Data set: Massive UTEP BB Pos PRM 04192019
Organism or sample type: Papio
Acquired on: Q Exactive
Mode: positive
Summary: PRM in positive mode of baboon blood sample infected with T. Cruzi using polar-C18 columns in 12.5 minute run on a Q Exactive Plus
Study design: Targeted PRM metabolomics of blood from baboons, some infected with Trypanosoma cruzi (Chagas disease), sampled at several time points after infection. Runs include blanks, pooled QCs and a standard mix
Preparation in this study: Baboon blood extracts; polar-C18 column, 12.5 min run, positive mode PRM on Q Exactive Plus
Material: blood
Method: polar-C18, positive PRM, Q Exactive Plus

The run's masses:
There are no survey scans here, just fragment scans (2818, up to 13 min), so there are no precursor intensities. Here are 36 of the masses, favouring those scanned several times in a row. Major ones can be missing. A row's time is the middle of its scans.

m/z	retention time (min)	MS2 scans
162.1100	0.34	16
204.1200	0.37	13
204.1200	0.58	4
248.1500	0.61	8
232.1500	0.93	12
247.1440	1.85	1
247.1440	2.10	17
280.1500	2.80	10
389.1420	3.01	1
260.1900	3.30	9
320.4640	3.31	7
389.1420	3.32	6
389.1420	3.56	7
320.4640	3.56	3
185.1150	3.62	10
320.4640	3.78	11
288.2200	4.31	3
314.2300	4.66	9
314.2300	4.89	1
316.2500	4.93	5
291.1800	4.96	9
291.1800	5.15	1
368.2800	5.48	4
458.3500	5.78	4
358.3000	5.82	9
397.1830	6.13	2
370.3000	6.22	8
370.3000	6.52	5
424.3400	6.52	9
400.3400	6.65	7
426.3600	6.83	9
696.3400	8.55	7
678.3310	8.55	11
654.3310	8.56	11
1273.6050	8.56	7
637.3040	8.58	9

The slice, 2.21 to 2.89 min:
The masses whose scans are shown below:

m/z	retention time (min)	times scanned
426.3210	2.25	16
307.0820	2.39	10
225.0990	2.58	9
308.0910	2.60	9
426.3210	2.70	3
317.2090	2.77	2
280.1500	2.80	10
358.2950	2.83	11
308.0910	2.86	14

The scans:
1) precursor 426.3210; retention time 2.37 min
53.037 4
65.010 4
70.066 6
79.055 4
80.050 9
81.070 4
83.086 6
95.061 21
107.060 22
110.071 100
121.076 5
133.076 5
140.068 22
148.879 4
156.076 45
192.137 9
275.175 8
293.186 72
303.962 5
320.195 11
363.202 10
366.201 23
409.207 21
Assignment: Tentative composition C24H44NO5+.

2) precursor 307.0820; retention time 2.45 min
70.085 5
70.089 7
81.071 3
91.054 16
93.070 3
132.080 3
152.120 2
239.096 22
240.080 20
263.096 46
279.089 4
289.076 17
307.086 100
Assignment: Tentative composition C16H11N4O3+. The call may need more than this one scan.

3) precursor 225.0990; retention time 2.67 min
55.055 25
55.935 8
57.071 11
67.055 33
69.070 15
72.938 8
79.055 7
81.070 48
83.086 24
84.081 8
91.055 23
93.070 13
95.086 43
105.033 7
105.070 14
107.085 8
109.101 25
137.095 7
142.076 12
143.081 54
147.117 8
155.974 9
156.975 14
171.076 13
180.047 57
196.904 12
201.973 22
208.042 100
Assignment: Low-mass fragments fit 95.086 C7H11+, 93.070 C7H9+, 91.055 C7H7+, 84.081 C5H10N+, 83.086 C6H11+, 81.070 C6H9+, 79.055 C6H7+, 69.070 C5H9+, 67.055 C5H7+, 57.071 C4H9+, 55.055 C4H7+. Possible markers: 91.055 (benzyl or tropylium). No confident formula. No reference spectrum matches.

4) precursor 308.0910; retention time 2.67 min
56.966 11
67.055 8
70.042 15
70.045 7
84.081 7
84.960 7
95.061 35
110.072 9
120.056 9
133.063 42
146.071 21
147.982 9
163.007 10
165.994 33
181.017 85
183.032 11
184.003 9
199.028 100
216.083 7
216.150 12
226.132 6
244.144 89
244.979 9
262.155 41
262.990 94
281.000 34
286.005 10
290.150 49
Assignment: Likely metal adduct ion.

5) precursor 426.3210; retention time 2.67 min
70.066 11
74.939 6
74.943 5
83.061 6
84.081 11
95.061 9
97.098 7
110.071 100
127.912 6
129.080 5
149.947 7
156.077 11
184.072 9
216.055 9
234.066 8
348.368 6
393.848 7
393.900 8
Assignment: Tentative composition C24H44NO5+. A better scan would help confirm this.

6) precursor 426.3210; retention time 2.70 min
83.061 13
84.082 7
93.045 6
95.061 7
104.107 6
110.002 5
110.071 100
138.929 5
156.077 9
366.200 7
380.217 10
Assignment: Tentative composition C24H44NO5+. A better scan would help confirm this.

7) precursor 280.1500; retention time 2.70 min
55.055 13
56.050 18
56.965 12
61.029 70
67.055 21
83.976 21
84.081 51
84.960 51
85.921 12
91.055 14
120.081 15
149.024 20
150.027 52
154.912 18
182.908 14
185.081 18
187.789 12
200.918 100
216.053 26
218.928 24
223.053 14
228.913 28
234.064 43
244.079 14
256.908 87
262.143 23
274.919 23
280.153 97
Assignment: Likely inorganic or metal-containing ion. A better scan would help confirm this.

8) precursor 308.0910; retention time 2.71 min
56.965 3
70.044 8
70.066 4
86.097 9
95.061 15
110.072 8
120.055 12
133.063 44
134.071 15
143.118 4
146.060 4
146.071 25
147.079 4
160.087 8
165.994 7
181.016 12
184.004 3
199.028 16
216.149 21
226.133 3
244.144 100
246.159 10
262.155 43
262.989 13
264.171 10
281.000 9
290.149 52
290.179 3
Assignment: Low-mass fragments fit 95.061 C5H7N2+, 86.097 C5H12N+. No confident formula. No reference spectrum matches.

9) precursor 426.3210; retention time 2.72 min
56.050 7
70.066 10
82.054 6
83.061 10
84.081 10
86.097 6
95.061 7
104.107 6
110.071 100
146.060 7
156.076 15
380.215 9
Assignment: [M+NH4]+ of C24H40O5; best candidate, uncertain: cholic acid, CC(CCC(=O)O)C1CCC2C3C(O)CC4CC(O)CCC4(C)C3CC(O)C12C. A better scan would help confirm this.
Candidates for C24H40O5 [M+NH4]+, with the chance of each:
- cholic acid, CC(CCC(=O)O)C1CCC2C3C(O)CC4CC(O)CCC4(C)C3CC(O)C12C: 0.60
- not listed: 0.40

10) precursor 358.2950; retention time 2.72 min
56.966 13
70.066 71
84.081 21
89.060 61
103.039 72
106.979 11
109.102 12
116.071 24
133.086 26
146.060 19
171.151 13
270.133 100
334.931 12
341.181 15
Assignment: Tentative composition C20H40NO4+. A better scan would help confirm this.
Peak formulas, by exact mass:
- 70.066 C4H8N+
- 84.081 C5H10N+
- 103.039 C4H7O3+
- 109.102 C8H13+
- 116.071 C5H10NO2+

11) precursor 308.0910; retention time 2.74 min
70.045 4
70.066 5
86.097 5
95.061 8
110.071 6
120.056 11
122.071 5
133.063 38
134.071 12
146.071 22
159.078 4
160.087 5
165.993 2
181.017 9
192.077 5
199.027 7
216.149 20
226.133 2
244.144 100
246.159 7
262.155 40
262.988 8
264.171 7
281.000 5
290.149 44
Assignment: Low-mass fragments fit 95.061 C5H7N2+, 70.066 C4H8N+. No confident formula. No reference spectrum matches.

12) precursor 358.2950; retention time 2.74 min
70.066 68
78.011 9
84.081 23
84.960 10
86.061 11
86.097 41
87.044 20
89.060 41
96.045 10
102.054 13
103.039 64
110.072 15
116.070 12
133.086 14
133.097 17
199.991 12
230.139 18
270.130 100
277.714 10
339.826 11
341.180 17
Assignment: Tentative composition C20H40NO4+. A better scan would help confirm this.
Peak formulas, by exact mass:
- 70.066 C4H8N+
- 84.081 C5H10N+
- 86.061 C4H8NO+
- 86.097 C5H12N+
- 87.044 C4H7O2+
- 96.045 C5H6NO+
- 102.054 C4H8NO2+
- 103.039 C4H7O3+
- 116.070 C5H10NO2+
- 230.139 C11H20NO4+

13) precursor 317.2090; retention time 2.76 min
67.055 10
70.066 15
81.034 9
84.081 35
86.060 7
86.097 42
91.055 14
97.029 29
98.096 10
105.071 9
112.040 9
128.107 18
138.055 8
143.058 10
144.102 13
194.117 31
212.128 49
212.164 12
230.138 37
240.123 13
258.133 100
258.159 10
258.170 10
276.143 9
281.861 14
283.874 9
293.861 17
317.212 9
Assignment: Likely formula C15H28N2O5 ([M+H]+, ion C15H29N2O5+). A better scan would help confirm this.
Candidates for C15H28N2O5 [M+H]+, with the chance of each:
- 9-[[(5S)-5-amino-5-carboxypentyl]amino]-9-oxononanoic acid, NC(CCCCNC(=O)CCCCCCCC(=O)O)C(=O)O: 0.25
- 9-[[(1S)-5-amino-1-carboxypentyl]amino]-9-oxononanoic acid, NCCCCC(NC(=O)CCCCCCCC(=O)O)C(=O)O (in silico): 0.09
- not listed: 0.66
Peak formulas, by exact mass:
- 67.055 C5H7+
- 70.066 C4H8N+
- 81.034 C5H5O+
- 84.081 C5H10N+
- 86.060 C4H8NO+
- 86.097 C5H12N+
- 91.055 C7H7+
- 97.029 C5H5O2+
- 98.096 C6H12N+
- 105.071 C8H9+
- 112.040 C5H6NO2+
- 128.107 C7H14NO+
- 138.055 C7H8NO2+
- 144.102 C7H14NO2+
- 212.128 C11H18NO3+
- 212.164 C12H22NO2+
- 230.138 C11H20NO4+ (loss of C4H9NO)
- 240.123 C12H18NO4+
- 258.133 C12H20NO5+ (loss of C3H9N)
- 258.170 C13H24NO4+ (loss of C2H5NO)

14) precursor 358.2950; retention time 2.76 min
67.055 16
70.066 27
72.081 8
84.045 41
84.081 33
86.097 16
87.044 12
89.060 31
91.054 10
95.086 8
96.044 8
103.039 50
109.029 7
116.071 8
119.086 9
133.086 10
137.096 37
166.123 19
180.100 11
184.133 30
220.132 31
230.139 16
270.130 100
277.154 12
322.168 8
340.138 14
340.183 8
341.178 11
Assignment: Tentative composition C20H40NO4+.
Peak formulas, by exact mass:
- 67.055 C5H7+
- 70.066 C4H8N+
- 72.081 C4H10N+
- 84.045 C4H6NO+
- 84.081 C5H10N+
- 86.097 C5H12N+
- 87.044 C4H7O2+
- 91.054 C7H7+
- 95.086 C7H11+
- 96.044 C5H6NO+
- 103.039 C4H7O3+
- 109.029 C6H5O2+
- 116.071 C5H10NO2+
- 119.086 C9H11+
- 137.096 C9H13O+
- 166.123 C10H16NO+
- 184.133 C10H18NO2+
- 230.139 C11H20NO4+

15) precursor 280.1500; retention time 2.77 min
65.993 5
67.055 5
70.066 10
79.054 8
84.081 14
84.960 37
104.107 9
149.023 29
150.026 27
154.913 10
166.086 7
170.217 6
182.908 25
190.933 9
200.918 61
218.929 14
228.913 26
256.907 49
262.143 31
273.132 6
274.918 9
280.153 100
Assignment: Likely inorganic or metal-containing ion. A better scan would help confirm this.

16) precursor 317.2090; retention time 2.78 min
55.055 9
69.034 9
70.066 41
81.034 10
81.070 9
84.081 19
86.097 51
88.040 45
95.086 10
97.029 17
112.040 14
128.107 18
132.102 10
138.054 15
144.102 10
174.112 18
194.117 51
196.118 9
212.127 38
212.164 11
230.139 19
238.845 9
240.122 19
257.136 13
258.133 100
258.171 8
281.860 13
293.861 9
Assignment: Likely formula C15H28N2O5 ([M+H]+, ion C15H29N2O5+). Class: Carboxylic acids and derivatives. A better scan would help confirm this.
Candidates for C15H28N2O5 [M+H]+, with the chance of each:
- 9-[[(5S)-5-amino-5-carboxypentyl]amino]-9-oxononanoic acid, NC(CCCCNC(=O)CCCCCCCC(=O)O)C(=O)O: 0.28
- 9-[[(1S)-5-amino-1-carboxypentyl]amino]-9-oxononanoic acid, NCCCCC(NC(=O)CCCCCCCC(=O)O)C(=O)O (in silico): 0.10
- not listed: 0.62
Peak formulas, by exact mass:
- 55.055 C4H7+
- 69.034 C4H5O+
- 70.066 C4H8N+
- 81.034 C5H5O+
- 81.070 C6H9+
- 84.081 C5H10N+
- 86.097 C5H12N+
- 88.040 C3H6NO2+
- 95.086 C7H11+
- 97.029 C5H5O2+
- 112.040 C5H6NO2+
- 128.107 C7H14NO+
- 132.102 C6H14NO2+
- 138.054 C7H8NO2+
- 144.102 C7H14NO2+
- 174.112 C8H16NO3+
- 196.118 C7H18NO5+
- 212.127 C11H18NO3+
- 212.164 C12H22NO2+
- 230.139 C11H20NO4+ (loss of C4H9NO)
- 240.122 C12H18NO4+
- 258.133 C12H20NO5+ (loss of C3H9N)
- 258.171 C13H24NO4+ (loss of C2H5NO)

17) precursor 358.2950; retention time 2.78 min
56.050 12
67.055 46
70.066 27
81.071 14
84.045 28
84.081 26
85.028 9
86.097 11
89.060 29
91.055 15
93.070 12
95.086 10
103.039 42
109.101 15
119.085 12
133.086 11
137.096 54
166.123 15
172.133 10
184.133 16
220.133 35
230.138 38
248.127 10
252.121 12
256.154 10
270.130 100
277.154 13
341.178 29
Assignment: Tentative composition C20H40NO4+.
Peak formulas, by exact mass:
- 56.050 C3H6N+
- 67.055 C5H7+
- 70.066 C4H8N+
- 81.071 C6H9+
- 84.045 C4H6NO+
- 84.081 C5H10N+
- 85.028 C4H5O2+
- 86.097 C5H12N+
- 91.055 C7H7+
- 93.070 C7H9+
- 95.086 C7H11+
- 103.039 C4H7O3+
- 109.101 C8H13+
- 119.085 C9H11+
- 137.096 C9H13O+
- 166.123 C10H16NO+
- 172.133 C9H18NO2+
- 184.133 C10H18NO2+
- 230.138 C11H20NO4+

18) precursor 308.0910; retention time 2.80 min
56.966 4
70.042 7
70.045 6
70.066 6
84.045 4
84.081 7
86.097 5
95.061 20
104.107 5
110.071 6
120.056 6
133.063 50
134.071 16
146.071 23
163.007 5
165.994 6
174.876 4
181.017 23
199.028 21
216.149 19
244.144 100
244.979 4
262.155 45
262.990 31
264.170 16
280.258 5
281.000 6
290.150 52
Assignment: Low-mass fragments fit 95.061 C5H7N2+, 86.097 C5H12N+, 84.081 C5H10N+, 70.066 C4H8N+. No confident formula. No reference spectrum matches.

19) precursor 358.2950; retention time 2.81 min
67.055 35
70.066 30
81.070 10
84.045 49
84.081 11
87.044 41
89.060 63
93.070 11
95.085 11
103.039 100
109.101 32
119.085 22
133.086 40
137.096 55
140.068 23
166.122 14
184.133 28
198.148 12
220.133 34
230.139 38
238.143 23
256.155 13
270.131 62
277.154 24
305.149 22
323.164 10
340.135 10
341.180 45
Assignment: Tentative composition C20H40NO4+.
Peak formulas, by exact mass:
- 67.055 C5H7+
- 70.066 C4H8N+
- 81.070 C6H9+
- 84.045 C4H6NO+
- 84.081 C5H10N+
- 87.044 C4H7O2+
- 93.070 C7H9+
- 95.085 C7H11+
- 103.039 C4H7O3+
- 109.101 C8H13+
- 119.085 C9H11+
- 137.096 C9H13O+
- 166.122 C10H16NO+
- 184.133 C10H18NO2+
- 198.148 C11H20NO2+
- 230.139 C11H20NO4+

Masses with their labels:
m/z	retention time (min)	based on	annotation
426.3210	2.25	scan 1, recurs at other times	tentatively C24H44NO5+ (perhaps background, or a peak's tail)
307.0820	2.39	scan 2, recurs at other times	tentatively C16H11N4O3+ (perhaps background, or a peak's tail)
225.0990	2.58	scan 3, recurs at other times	not assigned (perhaps background, or a peak's tail)
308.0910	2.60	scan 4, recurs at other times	probably a metal adduct ion (perhaps background, or a peak's tail)
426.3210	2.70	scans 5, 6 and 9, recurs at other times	tentatively cholic acid, C24H40O5 [M+NH4]+ (perhaps background, or a peak's tail)
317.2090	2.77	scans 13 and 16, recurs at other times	probably C15H28N2O5 [M+H]+ (perhaps background, or a peak's tail)
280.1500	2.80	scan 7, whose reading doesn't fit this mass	not assigned
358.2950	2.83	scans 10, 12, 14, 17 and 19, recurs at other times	tentatively C20H40NO4+ (perhaps background, or a peak's tail)
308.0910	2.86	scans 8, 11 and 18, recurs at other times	not assigned (perhaps background, or a peak's tail)